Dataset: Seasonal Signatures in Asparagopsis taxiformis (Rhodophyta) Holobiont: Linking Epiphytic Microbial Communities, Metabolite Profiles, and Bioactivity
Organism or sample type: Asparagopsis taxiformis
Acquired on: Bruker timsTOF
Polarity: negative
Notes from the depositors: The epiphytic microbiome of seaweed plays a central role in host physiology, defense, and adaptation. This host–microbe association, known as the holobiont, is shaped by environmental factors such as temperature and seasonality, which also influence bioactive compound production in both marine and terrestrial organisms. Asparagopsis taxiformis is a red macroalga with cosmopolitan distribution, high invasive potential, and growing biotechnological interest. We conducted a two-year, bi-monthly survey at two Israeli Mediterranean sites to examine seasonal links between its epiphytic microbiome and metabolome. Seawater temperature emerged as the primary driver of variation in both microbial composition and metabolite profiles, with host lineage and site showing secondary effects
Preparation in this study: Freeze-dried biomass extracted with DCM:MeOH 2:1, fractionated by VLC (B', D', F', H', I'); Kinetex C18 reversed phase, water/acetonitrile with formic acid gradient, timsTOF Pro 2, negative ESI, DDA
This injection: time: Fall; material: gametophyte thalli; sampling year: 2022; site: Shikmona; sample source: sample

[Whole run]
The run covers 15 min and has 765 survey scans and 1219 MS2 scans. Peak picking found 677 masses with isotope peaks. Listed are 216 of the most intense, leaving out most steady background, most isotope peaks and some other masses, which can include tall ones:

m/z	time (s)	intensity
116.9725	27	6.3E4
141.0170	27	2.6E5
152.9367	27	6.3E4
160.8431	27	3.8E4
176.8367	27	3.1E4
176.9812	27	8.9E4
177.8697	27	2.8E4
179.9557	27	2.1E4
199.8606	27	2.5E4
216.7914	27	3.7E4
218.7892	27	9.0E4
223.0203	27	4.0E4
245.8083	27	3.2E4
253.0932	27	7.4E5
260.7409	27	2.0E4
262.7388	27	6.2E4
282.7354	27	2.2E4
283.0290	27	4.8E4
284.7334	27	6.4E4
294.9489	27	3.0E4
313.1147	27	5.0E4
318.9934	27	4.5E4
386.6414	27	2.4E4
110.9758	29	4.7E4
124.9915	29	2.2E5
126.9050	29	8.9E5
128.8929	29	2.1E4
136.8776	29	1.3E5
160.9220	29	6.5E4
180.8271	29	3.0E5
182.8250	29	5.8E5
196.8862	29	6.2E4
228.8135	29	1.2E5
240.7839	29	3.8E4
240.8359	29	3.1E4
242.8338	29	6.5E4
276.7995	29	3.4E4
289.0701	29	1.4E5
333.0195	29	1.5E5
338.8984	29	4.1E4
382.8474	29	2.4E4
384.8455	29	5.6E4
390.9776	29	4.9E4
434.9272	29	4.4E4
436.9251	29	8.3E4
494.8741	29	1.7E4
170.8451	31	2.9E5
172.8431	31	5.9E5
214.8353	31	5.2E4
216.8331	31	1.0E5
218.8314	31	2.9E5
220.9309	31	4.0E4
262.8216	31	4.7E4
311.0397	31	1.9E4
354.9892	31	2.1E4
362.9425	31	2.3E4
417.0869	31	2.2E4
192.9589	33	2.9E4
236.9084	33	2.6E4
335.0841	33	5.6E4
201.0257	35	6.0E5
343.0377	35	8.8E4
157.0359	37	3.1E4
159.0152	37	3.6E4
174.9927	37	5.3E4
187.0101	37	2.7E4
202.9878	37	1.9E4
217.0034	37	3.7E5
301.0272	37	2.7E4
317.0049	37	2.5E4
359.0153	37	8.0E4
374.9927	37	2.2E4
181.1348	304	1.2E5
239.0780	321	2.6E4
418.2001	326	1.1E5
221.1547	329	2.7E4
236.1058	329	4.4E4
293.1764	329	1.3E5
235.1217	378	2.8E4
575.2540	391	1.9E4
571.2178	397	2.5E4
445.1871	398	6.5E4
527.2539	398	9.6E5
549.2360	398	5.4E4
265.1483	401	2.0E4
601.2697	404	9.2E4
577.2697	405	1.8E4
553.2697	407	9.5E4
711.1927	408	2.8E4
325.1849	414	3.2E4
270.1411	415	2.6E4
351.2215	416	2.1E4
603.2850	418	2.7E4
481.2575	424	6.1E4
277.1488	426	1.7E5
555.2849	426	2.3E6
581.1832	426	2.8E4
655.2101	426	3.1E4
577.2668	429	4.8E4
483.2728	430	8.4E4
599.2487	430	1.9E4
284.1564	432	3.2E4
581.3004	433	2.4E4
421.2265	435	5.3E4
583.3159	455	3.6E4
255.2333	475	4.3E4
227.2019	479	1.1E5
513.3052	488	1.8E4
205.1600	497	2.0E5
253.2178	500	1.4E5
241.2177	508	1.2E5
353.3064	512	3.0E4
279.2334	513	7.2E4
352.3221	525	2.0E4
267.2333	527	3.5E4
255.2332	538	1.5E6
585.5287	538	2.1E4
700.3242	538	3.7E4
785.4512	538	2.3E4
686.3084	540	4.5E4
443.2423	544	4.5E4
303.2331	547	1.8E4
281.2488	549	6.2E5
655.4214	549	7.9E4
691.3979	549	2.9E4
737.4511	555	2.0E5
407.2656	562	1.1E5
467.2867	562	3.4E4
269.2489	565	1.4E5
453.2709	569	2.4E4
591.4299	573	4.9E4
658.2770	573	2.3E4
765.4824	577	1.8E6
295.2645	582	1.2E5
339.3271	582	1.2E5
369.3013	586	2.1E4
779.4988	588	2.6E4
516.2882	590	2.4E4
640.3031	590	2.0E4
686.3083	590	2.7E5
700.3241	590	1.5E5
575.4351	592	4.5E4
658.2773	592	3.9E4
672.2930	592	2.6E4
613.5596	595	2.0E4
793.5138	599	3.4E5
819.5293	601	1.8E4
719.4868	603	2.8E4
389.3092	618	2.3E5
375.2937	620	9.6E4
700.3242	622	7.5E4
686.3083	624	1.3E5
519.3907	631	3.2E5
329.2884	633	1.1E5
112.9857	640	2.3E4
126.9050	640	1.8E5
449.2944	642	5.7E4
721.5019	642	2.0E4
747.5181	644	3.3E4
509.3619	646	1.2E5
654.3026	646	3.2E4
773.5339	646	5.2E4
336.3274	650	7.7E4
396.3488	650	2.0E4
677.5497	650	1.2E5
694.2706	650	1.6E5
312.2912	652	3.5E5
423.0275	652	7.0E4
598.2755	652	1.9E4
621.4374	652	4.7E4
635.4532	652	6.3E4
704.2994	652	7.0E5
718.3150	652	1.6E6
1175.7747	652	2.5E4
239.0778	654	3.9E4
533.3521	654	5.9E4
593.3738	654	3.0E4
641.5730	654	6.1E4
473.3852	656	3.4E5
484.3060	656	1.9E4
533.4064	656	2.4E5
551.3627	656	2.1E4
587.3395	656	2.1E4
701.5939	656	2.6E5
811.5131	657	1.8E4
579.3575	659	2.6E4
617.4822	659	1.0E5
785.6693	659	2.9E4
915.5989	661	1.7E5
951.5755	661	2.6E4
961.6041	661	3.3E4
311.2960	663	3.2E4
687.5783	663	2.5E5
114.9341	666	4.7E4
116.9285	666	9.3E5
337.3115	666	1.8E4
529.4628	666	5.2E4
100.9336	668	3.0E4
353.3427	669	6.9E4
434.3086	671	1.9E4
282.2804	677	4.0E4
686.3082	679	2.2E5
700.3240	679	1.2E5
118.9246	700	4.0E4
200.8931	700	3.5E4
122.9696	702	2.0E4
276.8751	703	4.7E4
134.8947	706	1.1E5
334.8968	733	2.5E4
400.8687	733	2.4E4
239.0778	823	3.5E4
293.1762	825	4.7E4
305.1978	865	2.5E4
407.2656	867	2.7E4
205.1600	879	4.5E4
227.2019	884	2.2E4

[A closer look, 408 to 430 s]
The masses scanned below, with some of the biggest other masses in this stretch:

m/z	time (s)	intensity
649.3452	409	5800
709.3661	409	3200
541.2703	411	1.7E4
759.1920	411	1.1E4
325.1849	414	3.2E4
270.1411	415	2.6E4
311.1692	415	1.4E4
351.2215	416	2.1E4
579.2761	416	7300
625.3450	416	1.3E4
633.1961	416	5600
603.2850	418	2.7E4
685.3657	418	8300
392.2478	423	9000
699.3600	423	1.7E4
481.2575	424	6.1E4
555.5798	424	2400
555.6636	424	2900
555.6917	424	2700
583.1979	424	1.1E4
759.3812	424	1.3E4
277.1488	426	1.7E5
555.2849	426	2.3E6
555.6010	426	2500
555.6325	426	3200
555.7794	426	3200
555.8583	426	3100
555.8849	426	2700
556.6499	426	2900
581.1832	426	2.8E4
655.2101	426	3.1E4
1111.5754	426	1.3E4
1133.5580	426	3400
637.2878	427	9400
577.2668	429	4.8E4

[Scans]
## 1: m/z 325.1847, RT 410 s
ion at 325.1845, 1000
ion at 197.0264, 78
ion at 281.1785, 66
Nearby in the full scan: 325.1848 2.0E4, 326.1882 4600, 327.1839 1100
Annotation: Ion formula C18H29O3S-; adduct and structure open. A better scan would help confirm this.

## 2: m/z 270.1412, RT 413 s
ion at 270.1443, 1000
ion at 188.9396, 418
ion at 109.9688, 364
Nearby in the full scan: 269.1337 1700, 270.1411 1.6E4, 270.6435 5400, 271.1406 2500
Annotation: Reads as multiply charged ion. Another ion of the same compound would help confirm this.

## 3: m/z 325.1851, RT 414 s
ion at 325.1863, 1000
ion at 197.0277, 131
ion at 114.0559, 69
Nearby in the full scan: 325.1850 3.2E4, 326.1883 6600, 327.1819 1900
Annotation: C18H29O3S-; most likely C18H30O3S as [M-H]-. No structure assigned. A better scan would help confirm this.
Annotated peaks:
  325.1863 C18H29O3S- (precursor)
  197.0277 C9H9O3S-

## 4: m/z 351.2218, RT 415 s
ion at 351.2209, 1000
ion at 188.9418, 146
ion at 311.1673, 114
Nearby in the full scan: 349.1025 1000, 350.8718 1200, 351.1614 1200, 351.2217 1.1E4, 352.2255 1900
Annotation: Ion formula C17H35O5S-; adduct and structure open. A better scan would help confirm this.

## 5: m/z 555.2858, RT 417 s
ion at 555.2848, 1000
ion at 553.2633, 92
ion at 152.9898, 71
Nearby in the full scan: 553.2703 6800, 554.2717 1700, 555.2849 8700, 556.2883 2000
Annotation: Ion formula probably C25H47O11S-. A better scan would help confirm this.

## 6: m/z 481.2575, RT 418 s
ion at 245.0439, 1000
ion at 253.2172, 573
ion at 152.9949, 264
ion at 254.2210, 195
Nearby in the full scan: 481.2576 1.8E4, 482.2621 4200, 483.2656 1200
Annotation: Tentatively the lipid LPG 16:1 (C22H43O9P, [M-H]-).
Annotated peaks:
  253.2172 C16H29O2-
  245.0439 C6H14O8P-

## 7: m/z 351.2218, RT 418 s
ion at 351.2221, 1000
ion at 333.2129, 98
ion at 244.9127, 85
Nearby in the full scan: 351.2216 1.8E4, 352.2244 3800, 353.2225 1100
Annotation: Ion formula C17H35O5S-; adduct and structure open. A better scan would help confirm this.

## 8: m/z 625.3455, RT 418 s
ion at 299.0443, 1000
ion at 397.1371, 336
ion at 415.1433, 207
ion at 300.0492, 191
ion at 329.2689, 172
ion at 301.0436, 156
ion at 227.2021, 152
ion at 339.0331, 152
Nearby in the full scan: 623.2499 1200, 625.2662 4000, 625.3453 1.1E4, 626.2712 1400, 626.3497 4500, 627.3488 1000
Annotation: Ranked ion formulas (unconfirmed): C30H49N4O10- 0.19; C28H54N2O11P- 0.11. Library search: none.

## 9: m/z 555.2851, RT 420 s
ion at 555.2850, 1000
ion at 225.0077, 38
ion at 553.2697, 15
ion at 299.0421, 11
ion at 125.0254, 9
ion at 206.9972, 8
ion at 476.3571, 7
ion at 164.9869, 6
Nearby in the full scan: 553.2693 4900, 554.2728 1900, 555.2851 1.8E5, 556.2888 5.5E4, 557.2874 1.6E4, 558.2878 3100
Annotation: Tentatively the lipid SQMG 16:0 (C25H48O11S, [M-H]-).
Annotated peaks:
  555.2850 C25H47O11S- (precursor)
  225.0077 C6H9O7S-
  206.9972 C6H7O6S-
  164.9869 C4H5O5S-
  125.0254 C6H5O3-

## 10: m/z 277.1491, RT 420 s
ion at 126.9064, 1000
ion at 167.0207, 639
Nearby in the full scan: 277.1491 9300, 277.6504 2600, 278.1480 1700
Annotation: Reads as multiply charged ion. Another ion of the same compound would help confirm this.

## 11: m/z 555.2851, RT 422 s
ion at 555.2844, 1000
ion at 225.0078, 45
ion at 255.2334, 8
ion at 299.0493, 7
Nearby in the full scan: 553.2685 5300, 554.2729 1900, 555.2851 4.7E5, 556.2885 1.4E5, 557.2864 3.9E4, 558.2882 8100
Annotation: Likely the lipid SQMG 16:0 (C25H48O11S, [M-H]-). A better scan would help confirm this.
Annotated peaks:
  555.2844 C25H47O11S- (precursor)
  255.2334 C16H31O2-
  225.0078 C6H9O7S-

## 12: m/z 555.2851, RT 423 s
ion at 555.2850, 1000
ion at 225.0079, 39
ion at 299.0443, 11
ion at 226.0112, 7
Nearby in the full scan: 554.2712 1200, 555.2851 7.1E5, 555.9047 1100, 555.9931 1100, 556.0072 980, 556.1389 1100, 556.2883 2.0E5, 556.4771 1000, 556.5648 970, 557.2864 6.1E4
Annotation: Tentatively the lipid SQMG 16:0 (C25H48O11S, [M-H]-).
Annotated peaks:
  555.2850 C25H47O11S- (precursor)
  299.0443 C9H15O9S-
  225.0079 C6H9O7S-

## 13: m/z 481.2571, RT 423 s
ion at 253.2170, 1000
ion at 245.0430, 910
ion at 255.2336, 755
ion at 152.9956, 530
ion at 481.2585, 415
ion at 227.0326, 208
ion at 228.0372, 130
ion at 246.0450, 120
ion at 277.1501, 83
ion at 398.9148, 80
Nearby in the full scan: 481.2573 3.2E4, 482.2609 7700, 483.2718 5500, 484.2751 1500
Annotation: lysophosphatidylglycerol; LPG 16:1; C22H43O9P; [M-H]-. The chain is known only by its carbons and double bonds.
Annotated peaks:
  481.2585 C22H42O9P- (precursor)
  255.2336 C16H31O2-
  253.2170 C16H29O2-
  245.0430 C6H14O8P-
  227.0326 C6H12O7P-
  152.9956 C3H6O5P-

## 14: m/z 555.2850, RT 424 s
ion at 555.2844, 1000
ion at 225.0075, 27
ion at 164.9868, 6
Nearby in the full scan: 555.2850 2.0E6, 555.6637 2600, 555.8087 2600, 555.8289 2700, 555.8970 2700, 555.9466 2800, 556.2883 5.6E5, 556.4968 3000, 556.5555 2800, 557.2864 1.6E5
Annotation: Likely the lipid SQMG 16:0 (C25H48O11S, [M-H]-).
Annotated peaks:
  555.2844 C25H47O11S- (precursor)
  225.0075 C6H9O7S-
  164.9868 C4H5O5S-

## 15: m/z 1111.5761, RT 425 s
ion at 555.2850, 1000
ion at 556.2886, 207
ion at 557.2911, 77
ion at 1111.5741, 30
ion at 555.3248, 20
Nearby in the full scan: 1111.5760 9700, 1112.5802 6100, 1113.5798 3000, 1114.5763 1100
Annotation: Elutes with scan 11, and the two masses fit one molecule, C25H48O11S, as [M-H]- there and [2M-H]- here. That would make the ion C50H95O22S2-.

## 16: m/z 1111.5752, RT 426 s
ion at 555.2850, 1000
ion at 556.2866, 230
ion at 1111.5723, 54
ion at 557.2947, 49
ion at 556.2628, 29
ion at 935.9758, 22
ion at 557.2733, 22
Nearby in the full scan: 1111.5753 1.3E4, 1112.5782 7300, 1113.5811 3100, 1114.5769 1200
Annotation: Elutes with scan 11, and the two masses fit one molecule, C25H48O11S, as [M-H]- there and [2M-H]- here. That would make the ion C50H95O22S2-.

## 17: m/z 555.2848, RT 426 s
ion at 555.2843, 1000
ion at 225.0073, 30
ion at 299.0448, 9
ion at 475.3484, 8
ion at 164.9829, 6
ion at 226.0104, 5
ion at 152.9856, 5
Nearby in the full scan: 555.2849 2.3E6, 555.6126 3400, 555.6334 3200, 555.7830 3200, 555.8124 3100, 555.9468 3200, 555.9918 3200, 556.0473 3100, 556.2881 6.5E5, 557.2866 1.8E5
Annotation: Tentatively the lipid SQMG 16:0 (C25H48O11S, [M-H]-).
Annotated peaks:
  555.2843 C25H47O11S- (precursor)
  299.0448 C9H15O9S-
  225.0073 C6H9O7S-
  152.9856 C3H5O5S-

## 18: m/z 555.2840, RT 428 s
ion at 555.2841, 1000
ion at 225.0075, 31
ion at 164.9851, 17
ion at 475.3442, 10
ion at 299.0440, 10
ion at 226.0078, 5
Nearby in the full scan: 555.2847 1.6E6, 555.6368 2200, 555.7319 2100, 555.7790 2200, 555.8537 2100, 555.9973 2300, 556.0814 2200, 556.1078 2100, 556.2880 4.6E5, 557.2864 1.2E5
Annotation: Tentatively the lipid SQMG 16:0 (C25H48O11S, [M-H]-).
Annotated peaks:
  555.2841 C25H47O11S- (precursor)
  299.0440 C9H15O9S-
  225.0075 C6H9O7S-

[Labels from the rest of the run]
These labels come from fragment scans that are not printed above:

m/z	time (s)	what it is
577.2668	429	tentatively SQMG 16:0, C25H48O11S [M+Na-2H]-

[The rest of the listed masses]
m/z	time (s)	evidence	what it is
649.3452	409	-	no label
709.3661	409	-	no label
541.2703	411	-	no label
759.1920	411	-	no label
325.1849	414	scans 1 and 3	probably C18H30O3S [M-H]-
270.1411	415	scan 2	probably a multiply charged ion
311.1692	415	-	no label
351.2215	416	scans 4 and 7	probably C17H35O5S-
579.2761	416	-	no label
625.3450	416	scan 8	no label
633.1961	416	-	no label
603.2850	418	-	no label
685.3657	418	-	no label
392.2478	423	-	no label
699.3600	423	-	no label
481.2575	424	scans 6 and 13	LPG 16:1, C22H43O9P [M-H]-
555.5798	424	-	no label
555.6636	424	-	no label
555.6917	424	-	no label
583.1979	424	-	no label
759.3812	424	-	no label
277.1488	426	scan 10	probably a multiply charged ion
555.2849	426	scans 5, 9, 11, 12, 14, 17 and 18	likely SQMG 16:0, C25H48O11S [M-H]-
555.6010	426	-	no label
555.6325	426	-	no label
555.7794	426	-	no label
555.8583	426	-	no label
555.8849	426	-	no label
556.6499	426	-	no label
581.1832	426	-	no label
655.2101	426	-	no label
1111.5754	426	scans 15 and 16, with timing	probably [2M-H]- of the molecule that gives 555.2849 (likely SQMG 16:0)
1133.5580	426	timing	probably [2M+Na-2H]- of the molecule that gives 555.2849 (likely SQMG 16:0)
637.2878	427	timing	probably [M-H+CH3COONa]- of the molecule that gives 555.2849 (likely SQMG 16:0)

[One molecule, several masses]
- At 426 s, 4 masses probably come from one molecule, likely SQMG 16:0 (C25H48O11S): 555.2849 [M-H]-, 637.2878 [M-H+CH3COONa]-, 1111.5754 [2M-H]- and 1133.5580 [2M+Na-2H]-.